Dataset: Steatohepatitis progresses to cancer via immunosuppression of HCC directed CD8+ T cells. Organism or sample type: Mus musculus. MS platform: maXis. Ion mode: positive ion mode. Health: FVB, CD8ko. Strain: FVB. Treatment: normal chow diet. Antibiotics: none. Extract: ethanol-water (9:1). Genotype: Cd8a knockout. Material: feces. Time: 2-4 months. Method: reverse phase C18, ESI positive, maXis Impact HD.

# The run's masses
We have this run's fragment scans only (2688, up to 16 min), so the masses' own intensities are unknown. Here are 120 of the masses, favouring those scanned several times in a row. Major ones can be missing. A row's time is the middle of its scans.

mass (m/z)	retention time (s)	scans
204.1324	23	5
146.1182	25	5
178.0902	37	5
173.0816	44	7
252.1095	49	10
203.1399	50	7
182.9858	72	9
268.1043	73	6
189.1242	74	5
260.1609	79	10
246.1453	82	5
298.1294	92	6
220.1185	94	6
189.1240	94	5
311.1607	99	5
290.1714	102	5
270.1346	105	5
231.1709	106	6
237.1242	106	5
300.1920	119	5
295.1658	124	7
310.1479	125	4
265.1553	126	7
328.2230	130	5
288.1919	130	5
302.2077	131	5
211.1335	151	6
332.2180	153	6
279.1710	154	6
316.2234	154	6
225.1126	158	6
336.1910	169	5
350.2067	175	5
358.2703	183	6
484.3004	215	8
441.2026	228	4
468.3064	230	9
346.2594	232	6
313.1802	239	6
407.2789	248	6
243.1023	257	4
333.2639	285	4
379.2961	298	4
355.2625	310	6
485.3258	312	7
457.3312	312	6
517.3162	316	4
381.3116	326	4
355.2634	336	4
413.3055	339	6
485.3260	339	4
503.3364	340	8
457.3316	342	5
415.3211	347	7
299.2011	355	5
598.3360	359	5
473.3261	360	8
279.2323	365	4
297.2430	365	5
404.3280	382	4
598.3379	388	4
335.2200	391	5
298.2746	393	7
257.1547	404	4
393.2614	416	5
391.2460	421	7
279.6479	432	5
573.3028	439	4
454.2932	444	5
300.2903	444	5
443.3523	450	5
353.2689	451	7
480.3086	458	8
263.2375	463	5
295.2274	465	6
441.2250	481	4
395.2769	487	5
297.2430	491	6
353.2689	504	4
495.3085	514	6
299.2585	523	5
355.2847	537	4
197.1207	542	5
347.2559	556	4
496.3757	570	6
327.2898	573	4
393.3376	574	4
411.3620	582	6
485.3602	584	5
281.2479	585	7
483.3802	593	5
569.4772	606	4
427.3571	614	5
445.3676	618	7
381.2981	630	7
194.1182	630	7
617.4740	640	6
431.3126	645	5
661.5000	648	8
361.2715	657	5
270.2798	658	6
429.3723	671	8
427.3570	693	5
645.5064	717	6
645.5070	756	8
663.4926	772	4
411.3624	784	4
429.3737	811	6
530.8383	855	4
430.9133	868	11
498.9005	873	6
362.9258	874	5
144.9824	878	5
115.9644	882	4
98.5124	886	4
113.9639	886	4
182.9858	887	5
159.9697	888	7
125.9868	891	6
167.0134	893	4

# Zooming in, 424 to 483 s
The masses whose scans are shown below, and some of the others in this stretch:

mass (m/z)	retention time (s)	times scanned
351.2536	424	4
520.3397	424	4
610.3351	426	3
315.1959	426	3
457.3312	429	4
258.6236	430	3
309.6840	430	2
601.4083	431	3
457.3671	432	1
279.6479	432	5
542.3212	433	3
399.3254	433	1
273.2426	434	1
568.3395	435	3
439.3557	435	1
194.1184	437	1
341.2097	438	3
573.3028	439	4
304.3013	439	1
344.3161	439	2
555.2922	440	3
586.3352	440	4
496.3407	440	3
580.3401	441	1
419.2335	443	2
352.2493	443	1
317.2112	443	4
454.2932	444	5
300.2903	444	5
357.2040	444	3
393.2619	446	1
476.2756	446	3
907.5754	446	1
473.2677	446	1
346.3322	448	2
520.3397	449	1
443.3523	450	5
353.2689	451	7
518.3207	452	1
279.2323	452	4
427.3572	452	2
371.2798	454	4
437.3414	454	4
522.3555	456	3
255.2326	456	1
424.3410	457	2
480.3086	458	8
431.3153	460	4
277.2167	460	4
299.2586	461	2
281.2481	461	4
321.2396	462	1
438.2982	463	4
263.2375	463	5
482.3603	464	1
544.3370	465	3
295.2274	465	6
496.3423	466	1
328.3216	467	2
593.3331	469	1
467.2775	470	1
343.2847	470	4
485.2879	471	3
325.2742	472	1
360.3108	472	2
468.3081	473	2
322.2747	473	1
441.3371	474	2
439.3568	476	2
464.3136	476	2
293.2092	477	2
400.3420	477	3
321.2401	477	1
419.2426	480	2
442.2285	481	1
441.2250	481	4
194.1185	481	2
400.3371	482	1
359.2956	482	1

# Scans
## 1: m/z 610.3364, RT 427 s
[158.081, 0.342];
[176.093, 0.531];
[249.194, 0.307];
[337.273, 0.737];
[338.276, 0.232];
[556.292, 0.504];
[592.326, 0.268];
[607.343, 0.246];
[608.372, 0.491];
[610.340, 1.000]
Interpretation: Mass differences fit H2O to 592.326.

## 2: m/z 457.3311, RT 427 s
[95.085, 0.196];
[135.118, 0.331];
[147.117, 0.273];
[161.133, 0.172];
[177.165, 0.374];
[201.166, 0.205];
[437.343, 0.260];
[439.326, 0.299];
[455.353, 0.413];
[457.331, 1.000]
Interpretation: Tentative composition C29H45O4+.

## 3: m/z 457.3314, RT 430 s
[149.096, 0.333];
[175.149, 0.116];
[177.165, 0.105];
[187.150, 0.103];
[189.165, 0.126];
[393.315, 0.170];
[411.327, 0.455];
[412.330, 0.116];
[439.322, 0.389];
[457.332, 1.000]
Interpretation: Likely formula C29H44O4 ([M+H]+, ion C29H45O4+).
Annotated peaks: 149.096 C10H13O+; 175.149 C13H19+; 177.165 C13H21+; 189.165 C14H21+; 393.315 C28H41O+ (CH2O2 + H2O lost); 411.327 C28H43O2+ (CH2O2 lost); 439.322 C29H43O3+ (H2O lost); 457.332 C29H45O4+ precursor
Possible structures for C29H44O4 [M+H]+ (probability): 30-Norhederagenin, C=C1CCC2(C(=O)O)CCC3(C)C(=CCC4C5(C)CCC(O)C(C)(CO)C5CCC43C)C2C1 (0.11); CC(C)=CCCC1=C2C(CC3(C)C2CC(O)C2C4(C)CCC(O)C(C)C4CCC23C)OC1=O (0.04); not listed (0.85)

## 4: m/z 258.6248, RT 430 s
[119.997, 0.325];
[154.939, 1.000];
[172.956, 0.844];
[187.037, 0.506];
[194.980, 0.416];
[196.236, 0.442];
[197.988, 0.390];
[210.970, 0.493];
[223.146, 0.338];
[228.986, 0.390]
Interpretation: Reads as inorganic or metal-containing ion. A better scan would help confirm this.

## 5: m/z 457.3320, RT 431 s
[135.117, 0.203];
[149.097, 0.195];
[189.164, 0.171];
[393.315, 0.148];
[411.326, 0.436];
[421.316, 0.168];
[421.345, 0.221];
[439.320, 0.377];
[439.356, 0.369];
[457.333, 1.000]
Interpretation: Tentative composition C29H45O4+.
Annotated peaks: 135.117 C10H15+; 149.097 C10H13O+; 189.164 C14H21+; 393.315 C28H41O+ (CH2O2 + H2O lost); 411.326 C28H43O2+ (CH2O2 lost); 439.320 C29H43O3+ (H2O lost); 457.333 C29H45O4+ precursor

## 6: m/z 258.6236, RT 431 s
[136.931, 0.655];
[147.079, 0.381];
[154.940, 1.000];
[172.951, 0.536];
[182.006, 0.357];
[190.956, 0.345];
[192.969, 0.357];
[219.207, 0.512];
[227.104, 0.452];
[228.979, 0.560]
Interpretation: Reads as inorganic or metal-containing ion. A better scan would help confirm this.

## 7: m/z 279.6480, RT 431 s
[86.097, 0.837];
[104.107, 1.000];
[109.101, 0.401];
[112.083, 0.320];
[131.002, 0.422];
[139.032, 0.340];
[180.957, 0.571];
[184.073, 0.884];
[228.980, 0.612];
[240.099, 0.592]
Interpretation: No annotation.

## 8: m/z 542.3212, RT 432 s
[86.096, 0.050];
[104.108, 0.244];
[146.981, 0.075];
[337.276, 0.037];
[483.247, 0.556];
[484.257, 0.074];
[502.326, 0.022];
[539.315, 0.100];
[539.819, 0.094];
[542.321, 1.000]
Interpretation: A weak lead: LPC 18:2, C26H50NO7P, [M+Na]+.
Annotated peaks: 86.096 C5H12N+; 104.108 C5H14NO+; 146.981 C2H5NaO4P+; 337.276 C21H37O3+; 483.247 C23H41NaO7P+ (C3H9N lost); 542.321 C26H50NNaO7P+ precursor

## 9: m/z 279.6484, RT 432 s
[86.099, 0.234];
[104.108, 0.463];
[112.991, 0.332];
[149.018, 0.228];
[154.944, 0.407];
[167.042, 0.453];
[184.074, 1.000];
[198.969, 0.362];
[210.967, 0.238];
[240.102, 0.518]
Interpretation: Not annotated.

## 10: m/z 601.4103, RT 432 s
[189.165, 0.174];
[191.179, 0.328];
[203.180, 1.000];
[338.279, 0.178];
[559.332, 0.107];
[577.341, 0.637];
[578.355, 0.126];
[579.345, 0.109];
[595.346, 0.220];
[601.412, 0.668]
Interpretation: Tentative composition C36H57O7+.
Annotated peaks: 189.165 C14H21+; 191.179 C14H23+; 203.180 C15H23+; 601.412 C36H57O7+ precursor

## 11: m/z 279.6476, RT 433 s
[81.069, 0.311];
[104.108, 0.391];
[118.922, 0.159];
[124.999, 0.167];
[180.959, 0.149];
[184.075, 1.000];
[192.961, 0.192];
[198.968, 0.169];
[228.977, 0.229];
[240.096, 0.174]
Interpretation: Unassigned.

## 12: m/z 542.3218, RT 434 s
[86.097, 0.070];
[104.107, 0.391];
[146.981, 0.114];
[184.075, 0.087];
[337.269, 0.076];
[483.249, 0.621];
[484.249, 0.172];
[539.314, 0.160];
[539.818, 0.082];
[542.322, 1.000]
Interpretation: Likely formula C26H50NO7P ([M+Na]+, ion C26H50NNaO7P+).
Annotated peaks: 86.097 C5H12N+; 104.107 C5H14NO+; 146.981 C2H5NaO4P+; 483.249 C23H41NaO7P+ (C3H9N lost); 542.322 C26H50NNaO7P+ precursor

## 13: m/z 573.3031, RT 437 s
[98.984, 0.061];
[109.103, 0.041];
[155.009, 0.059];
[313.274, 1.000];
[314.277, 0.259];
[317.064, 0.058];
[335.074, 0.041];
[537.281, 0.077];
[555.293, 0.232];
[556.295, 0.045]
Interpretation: Probably LPI 16:0, C25H49O12P, as [M+H]+.
Annotated peaks: 98.984 H4O4P+; 313.274 C19H37O3+; 317.064 C9H18O10P+; 335.074 C9H20O11P+; 537.281 C25H46O10P+ (2 H2O lost); 555.293 C25H48O11P+ (H2O lost)

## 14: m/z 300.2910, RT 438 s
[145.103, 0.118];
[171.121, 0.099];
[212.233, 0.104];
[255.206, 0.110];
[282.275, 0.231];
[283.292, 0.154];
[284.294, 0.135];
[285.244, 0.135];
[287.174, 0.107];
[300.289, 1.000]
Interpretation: Tentative composition C18H38NO2+.

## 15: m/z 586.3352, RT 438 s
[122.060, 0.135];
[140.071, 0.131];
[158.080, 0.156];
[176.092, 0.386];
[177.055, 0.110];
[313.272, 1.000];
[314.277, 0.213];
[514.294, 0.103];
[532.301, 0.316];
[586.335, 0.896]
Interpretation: Likely formula C26H52NO11P ([M+H]+, ion C26H53NO11P+). Likely class: Glycerophospholipids.
Annotated peaks: 122.060 C7H8NO+; 140.071 C7H10NO2+; 176.092 C7H14NO4+; 177.055 C10H9O3+; 313.272 C19H37O3+; 514.294 C26H45NO7P+; 586.335 C26H53NO11P+ precursor

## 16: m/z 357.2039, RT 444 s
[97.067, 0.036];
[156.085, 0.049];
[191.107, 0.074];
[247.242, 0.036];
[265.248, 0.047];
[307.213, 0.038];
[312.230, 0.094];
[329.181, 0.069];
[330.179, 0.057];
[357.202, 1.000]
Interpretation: Tentative composition C20H30NaO4+.

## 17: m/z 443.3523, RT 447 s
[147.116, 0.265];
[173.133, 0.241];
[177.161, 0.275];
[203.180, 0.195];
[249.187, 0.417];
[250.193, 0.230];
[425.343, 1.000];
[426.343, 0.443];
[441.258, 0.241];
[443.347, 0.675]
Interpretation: Mass differences fit H2O to 425.343. By mass alone: 173.133 C13H17+.

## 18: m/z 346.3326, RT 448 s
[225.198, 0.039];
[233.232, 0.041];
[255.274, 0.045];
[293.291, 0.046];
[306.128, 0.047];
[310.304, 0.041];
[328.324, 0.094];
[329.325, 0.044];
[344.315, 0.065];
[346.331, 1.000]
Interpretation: Tentative composition C20H44NO3+.

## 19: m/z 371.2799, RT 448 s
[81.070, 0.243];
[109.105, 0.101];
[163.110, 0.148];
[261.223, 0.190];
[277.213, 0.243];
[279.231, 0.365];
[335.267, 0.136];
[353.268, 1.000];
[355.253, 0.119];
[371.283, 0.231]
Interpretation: Ion formula C21H39O5+; adduct and structure open. A better scan would help confirm this.
Annotated peaks: 81.070 C6H9+; 261.223 C18H29O+; 279.231 C18H31O2+ (C3H8O3 lost); 353.268 C21H37O4+ (H2O lost); 371.283 C21H39O5+ precursor

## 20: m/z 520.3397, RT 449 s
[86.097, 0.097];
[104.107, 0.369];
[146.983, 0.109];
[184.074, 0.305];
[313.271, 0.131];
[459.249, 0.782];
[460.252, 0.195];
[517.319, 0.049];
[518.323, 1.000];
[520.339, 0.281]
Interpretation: Ion formula C26H51NO7P+; adduct and structure open.

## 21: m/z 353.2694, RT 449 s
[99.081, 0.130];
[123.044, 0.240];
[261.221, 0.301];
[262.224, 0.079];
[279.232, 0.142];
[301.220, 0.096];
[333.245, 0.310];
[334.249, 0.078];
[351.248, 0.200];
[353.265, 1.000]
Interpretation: By mass alone: 99.081 C6H11O+.

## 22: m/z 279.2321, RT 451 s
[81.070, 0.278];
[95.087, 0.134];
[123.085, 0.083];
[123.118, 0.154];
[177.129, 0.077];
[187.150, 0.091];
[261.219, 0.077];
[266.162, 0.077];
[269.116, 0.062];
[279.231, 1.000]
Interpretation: Ion formula C18H31O2+; adduct and structure open.

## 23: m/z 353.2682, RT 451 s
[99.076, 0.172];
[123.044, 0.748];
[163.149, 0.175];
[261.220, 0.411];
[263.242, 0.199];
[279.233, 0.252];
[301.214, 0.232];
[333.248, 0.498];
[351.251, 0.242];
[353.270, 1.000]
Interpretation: Tentative composition C21H37O4+. A better scan would help confirm this.

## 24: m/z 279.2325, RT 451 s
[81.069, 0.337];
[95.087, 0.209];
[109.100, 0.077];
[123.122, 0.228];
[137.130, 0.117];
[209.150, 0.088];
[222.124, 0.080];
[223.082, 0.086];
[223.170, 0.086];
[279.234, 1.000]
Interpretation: Ion formula C18H31O2+; adduct and structure open.

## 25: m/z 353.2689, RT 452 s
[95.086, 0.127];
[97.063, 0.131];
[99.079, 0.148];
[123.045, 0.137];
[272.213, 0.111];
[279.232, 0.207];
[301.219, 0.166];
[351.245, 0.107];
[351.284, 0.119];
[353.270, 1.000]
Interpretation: Tentative composition C21H37O4+.

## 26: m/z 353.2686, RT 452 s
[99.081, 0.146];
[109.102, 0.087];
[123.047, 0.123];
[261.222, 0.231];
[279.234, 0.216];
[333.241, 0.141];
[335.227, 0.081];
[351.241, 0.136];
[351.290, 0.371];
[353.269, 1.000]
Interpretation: Tentative composition C21H37O4+. A better scan would help confirm this.

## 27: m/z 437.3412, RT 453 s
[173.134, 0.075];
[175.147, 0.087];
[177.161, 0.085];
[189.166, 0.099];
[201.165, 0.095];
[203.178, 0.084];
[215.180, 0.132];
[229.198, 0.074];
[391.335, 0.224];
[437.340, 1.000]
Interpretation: Ion formula C30H45O2+; adduct and structure open. A better scan would help confirm this.

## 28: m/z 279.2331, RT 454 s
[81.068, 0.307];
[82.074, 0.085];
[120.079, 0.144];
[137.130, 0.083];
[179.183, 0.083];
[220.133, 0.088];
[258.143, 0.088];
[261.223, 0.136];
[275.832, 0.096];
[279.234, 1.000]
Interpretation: Mass differences fit H2O to 261.223.

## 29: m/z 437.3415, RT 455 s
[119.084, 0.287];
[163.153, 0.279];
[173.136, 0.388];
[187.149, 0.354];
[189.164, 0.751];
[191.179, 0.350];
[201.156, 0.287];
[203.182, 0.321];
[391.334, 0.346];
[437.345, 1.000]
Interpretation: Ion formula C30H45O2+; adduct and structure open. Much of the strong signal is not assigned to this ion.

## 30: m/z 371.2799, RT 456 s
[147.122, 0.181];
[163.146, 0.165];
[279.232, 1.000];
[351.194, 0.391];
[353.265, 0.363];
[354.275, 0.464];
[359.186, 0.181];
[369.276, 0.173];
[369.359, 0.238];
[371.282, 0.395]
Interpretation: Tentative composition C21H39O5+. Much of the strong signal is not assigned to this ion.

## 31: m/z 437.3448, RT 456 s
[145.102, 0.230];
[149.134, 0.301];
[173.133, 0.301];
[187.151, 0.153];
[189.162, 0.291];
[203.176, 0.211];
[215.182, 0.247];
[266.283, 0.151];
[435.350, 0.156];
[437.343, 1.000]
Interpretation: Ion formula C30H45O2+; adduct and structure open. A better scan would help confirm this.

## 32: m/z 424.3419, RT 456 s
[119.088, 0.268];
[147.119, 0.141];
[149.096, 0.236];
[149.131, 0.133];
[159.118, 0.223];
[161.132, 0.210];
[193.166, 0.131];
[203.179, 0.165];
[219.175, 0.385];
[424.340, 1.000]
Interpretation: Tentative composition C25H46NO4+.
Annotated peaks: 149.096 C10H13O+; 159.118 C12H15+; 161.132 C12H17+; 203.179 C15H23+; 219.175 C15H23O+; 424.340 C25H46NO4+ precursor

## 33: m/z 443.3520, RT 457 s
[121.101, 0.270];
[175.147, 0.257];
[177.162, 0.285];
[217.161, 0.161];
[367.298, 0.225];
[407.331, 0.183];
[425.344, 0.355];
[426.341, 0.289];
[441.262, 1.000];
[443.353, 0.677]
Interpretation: Ion formula C29H47O3+; adduct and structure open.

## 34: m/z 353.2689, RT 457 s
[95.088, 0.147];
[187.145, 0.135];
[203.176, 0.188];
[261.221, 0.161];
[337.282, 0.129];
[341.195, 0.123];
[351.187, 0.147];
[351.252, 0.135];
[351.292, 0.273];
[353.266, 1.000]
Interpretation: Unknown.

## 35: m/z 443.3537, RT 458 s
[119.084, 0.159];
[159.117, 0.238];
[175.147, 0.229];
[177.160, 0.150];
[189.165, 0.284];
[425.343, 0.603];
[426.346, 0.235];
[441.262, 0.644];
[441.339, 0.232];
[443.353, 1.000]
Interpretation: Ion formula C29H47O3+; adduct and structure open.

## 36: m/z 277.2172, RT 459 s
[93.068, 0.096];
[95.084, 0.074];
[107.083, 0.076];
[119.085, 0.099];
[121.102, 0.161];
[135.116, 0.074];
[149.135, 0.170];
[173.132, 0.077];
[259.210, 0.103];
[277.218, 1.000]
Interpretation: Ion formula C18H29O2+; adduct and structure open.

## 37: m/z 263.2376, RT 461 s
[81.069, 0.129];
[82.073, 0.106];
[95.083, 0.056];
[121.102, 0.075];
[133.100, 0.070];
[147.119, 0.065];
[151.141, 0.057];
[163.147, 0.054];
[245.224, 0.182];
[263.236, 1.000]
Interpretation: Ion formula C18H31O+; adduct and structure open.

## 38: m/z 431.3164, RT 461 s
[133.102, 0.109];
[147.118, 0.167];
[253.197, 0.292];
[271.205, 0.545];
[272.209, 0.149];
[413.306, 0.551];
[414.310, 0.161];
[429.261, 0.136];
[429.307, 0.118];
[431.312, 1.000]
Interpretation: Mass differences fit H2O to 413.306. Ranked ion formulas (unconfirmed): C27H43O4+ 0.93. Assuming C27H43O4+: fragments: 413.306 C27H41O3+, 271.205 C19H27O+, 253.197 C19H25+, 147.118 C11H15+, 133.102 C10H13+.

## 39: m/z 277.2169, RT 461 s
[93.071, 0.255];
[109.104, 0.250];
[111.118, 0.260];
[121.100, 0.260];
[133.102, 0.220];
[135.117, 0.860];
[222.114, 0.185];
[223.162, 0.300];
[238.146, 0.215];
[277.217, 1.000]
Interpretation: Tentative composition C18H29O2+. Much of the strong signal is not assigned to this ion.

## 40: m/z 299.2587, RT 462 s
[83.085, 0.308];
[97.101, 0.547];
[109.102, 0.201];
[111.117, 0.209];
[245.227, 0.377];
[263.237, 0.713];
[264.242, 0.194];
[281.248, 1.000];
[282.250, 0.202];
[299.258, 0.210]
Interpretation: Ion formula C18H35O3+; adduct and structure open.
Annotated peaks: 83.085 C6H11+; 97.101 C7H13+; 109.102 C8H13+ (C10H22O3 lost); 111.117 C8H15+ (C10H20O3 lost); 245.227 C18H29+ (3 H2O lost); 263.237 C18H31O+ (2 H2O lost); 281.248 C18H33O2+ (H2O lost); 299.258 C18H35O3+ precursor

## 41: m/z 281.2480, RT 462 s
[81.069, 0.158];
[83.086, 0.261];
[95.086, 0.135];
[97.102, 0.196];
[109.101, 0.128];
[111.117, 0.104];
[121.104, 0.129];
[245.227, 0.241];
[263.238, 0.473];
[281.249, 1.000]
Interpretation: Likely formula C18H32O2 ([M+H]+, ion C18H33O2+). Likely class: Fatty Acyls.
Annotated peaks: 81.069 C6H9+; 83.086 C6H11+ (C12H22O2 lost); 95.086 C7H11+ (C11H22O2 lost); 97.102 C7H13+ (C11H20O2 lost); 109.101 C8H13+ (C10H20O2 lost); 111.117 C8H15+ (C10H18O2 lost); 245.227 C18H29+ (2 H2O lost); 263.238 C18H31O+ (H2O lost); 281.249 C18H33O2+ precursor

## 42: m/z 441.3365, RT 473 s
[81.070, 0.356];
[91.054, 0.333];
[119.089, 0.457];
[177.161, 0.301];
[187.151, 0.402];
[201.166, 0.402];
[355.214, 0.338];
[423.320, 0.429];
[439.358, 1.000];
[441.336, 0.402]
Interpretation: Tentative composition C29H45O3+. Much of the strong signal is not assigned to this ion.

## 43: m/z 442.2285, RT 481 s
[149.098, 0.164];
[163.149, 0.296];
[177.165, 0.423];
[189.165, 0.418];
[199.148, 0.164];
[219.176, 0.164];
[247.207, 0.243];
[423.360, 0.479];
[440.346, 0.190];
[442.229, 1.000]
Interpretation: By mass alone: 163.149 C12H19+.

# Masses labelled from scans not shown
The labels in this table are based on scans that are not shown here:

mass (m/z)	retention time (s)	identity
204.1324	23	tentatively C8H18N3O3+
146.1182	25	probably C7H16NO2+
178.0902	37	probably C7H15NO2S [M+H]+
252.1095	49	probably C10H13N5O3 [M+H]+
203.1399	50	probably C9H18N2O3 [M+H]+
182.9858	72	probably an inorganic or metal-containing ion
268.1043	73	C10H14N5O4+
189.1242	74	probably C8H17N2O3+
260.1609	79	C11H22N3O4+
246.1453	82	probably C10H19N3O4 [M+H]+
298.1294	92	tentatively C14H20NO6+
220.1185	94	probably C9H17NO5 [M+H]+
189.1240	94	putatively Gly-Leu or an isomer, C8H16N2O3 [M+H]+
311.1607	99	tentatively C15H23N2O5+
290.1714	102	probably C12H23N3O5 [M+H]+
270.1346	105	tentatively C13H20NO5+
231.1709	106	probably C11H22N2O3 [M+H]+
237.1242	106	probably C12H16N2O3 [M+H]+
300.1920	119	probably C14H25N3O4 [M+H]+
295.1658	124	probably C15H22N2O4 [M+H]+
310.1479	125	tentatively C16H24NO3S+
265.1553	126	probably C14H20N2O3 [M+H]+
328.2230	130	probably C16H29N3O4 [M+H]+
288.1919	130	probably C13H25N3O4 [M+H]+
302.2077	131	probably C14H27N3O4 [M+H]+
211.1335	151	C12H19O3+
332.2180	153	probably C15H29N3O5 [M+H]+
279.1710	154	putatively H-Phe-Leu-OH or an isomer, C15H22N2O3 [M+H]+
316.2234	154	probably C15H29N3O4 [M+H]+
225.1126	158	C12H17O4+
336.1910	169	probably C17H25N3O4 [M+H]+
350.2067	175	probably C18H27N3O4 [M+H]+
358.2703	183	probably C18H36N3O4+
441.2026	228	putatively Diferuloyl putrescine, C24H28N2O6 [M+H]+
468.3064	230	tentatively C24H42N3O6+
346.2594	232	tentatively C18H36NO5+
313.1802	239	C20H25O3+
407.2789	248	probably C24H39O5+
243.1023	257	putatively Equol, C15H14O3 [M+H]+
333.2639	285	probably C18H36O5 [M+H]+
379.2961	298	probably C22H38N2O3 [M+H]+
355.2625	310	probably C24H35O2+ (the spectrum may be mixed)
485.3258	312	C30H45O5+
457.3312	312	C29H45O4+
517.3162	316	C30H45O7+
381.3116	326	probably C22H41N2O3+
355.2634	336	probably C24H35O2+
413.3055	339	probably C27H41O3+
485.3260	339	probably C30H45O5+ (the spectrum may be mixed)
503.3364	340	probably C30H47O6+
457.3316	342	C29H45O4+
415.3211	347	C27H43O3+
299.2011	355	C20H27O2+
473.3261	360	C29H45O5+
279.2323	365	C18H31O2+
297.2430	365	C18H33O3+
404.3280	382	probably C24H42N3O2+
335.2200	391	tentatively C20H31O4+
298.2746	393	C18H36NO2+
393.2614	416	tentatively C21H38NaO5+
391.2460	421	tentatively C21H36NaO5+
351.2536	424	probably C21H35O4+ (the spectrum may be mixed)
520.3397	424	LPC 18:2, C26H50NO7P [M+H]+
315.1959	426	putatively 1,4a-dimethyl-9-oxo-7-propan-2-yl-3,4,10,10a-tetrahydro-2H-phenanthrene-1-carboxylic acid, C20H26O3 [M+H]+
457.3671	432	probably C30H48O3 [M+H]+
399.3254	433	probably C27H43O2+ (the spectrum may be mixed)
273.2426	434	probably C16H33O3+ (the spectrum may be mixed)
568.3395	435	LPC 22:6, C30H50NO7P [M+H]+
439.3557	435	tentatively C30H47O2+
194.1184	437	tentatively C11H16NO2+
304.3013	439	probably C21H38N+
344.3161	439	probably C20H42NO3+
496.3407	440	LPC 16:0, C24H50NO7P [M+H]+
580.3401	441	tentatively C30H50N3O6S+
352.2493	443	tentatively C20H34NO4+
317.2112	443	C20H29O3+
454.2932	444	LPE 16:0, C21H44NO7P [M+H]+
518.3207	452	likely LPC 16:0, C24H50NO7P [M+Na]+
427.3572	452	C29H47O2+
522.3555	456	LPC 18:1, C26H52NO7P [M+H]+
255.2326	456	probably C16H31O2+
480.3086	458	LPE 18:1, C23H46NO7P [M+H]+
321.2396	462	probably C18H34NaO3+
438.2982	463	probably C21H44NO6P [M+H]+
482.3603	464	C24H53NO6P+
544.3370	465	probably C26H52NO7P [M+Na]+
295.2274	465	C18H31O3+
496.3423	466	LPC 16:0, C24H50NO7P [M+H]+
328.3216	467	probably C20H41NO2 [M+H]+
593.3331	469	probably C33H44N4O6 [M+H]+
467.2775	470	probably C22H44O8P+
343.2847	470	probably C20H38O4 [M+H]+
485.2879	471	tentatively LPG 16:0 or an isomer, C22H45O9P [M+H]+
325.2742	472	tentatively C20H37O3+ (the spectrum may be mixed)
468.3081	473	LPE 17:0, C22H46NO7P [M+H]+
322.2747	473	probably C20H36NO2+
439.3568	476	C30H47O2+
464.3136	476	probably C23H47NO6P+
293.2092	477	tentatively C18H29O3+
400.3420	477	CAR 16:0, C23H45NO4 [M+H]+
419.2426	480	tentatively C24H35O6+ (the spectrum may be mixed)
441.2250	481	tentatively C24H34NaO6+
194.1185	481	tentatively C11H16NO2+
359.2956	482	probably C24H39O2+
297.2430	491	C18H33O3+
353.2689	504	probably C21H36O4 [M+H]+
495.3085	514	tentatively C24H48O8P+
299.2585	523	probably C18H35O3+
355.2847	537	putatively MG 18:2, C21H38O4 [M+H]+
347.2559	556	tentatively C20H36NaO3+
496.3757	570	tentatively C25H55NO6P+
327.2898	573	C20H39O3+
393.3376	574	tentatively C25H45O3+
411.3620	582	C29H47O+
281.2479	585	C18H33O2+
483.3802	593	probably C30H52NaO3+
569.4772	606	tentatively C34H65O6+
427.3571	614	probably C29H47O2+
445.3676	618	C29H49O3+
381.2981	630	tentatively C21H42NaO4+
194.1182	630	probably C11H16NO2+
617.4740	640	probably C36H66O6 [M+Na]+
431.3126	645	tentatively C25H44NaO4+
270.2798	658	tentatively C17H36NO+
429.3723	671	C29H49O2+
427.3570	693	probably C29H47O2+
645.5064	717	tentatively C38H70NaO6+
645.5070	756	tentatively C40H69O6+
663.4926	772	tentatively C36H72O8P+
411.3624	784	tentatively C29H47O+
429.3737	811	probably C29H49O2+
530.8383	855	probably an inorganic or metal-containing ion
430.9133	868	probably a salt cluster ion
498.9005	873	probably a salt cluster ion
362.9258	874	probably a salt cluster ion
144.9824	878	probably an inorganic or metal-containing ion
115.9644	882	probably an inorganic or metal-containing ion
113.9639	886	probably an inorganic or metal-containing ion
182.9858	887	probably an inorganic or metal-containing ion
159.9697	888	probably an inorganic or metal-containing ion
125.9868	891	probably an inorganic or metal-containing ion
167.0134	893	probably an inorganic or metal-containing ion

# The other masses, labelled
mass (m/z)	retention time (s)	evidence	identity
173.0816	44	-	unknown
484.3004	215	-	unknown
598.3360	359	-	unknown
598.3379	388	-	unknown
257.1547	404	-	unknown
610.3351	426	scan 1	unknown
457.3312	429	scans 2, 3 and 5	probably C29H44O4 [M+H]+
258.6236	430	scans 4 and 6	probably an inorganic or metal-containing ion
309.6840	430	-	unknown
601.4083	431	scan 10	tentatively C36H57O7+
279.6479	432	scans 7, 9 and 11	unknown
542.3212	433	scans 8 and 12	tentatively LPC 18:2, C26H50NO7P [M+Na]+
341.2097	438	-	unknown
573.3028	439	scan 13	likely LPI 16:0, C25H49O12P [M+H]+
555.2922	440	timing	probably [M+H-H2O]+ of the molecule that gives 573.3028 (likely LPI 16:0)
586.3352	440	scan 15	probably C26H52NO11P [M+H]+
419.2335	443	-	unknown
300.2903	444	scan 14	tentatively C18H38NO2+
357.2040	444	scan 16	tentatively C20H30NaO4+
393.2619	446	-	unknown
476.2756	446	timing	probably [M+Na]+ of the molecule that gives 454.2932 (LPE 16:0)
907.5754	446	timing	probably [2M+H]+ of the molecule that gives 454.2932 (LPE 16:0)
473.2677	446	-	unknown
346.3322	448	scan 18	tentatively C20H44NO3+
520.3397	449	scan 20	probably C26H51NO7P+
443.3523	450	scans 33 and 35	probably C29H47O3+
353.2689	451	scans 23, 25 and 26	tentatively C21H37O4+
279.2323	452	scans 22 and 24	probably C18H31O2+
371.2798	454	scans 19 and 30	probably C21H39O5+
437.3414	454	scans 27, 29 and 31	probably C30H45O2+
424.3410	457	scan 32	tentatively C25H46NO4+
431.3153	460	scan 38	unknown
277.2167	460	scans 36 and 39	probably C18H29O2+
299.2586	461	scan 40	C18H35O3+
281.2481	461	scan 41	probably C18H32O2 [M+H]+
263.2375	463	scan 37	probably C18H31O+
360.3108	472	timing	probably [M+NH4]+ of the molecule that gives 343.2847 (C20H38O4)
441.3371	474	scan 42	tentatively C29H45O3+ (the spectrum may be mixed)
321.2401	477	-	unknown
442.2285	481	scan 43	unknown
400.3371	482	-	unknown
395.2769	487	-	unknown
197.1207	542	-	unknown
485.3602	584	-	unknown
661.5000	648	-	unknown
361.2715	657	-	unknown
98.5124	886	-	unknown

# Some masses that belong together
- At 439 s, 2 masses probably come from one molecule, likely LPI 16:0 (C25H49O12P): 573.3028 [M+H]+ and 555.2922 [M+H-H2O]+.
- At 444 s, 3 masses probably come from one molecule, LPE 16:0 (C21H44NO7P): 454.2932 [M+H]+, 476.2756 [M+Na]+ and 907.5754 [2M+H]+.
- At 470 s, 2 masses probably come from one molecule, C20H38O4: 343.2847 [M+H]+ and 360.3108 [M+NH4]+.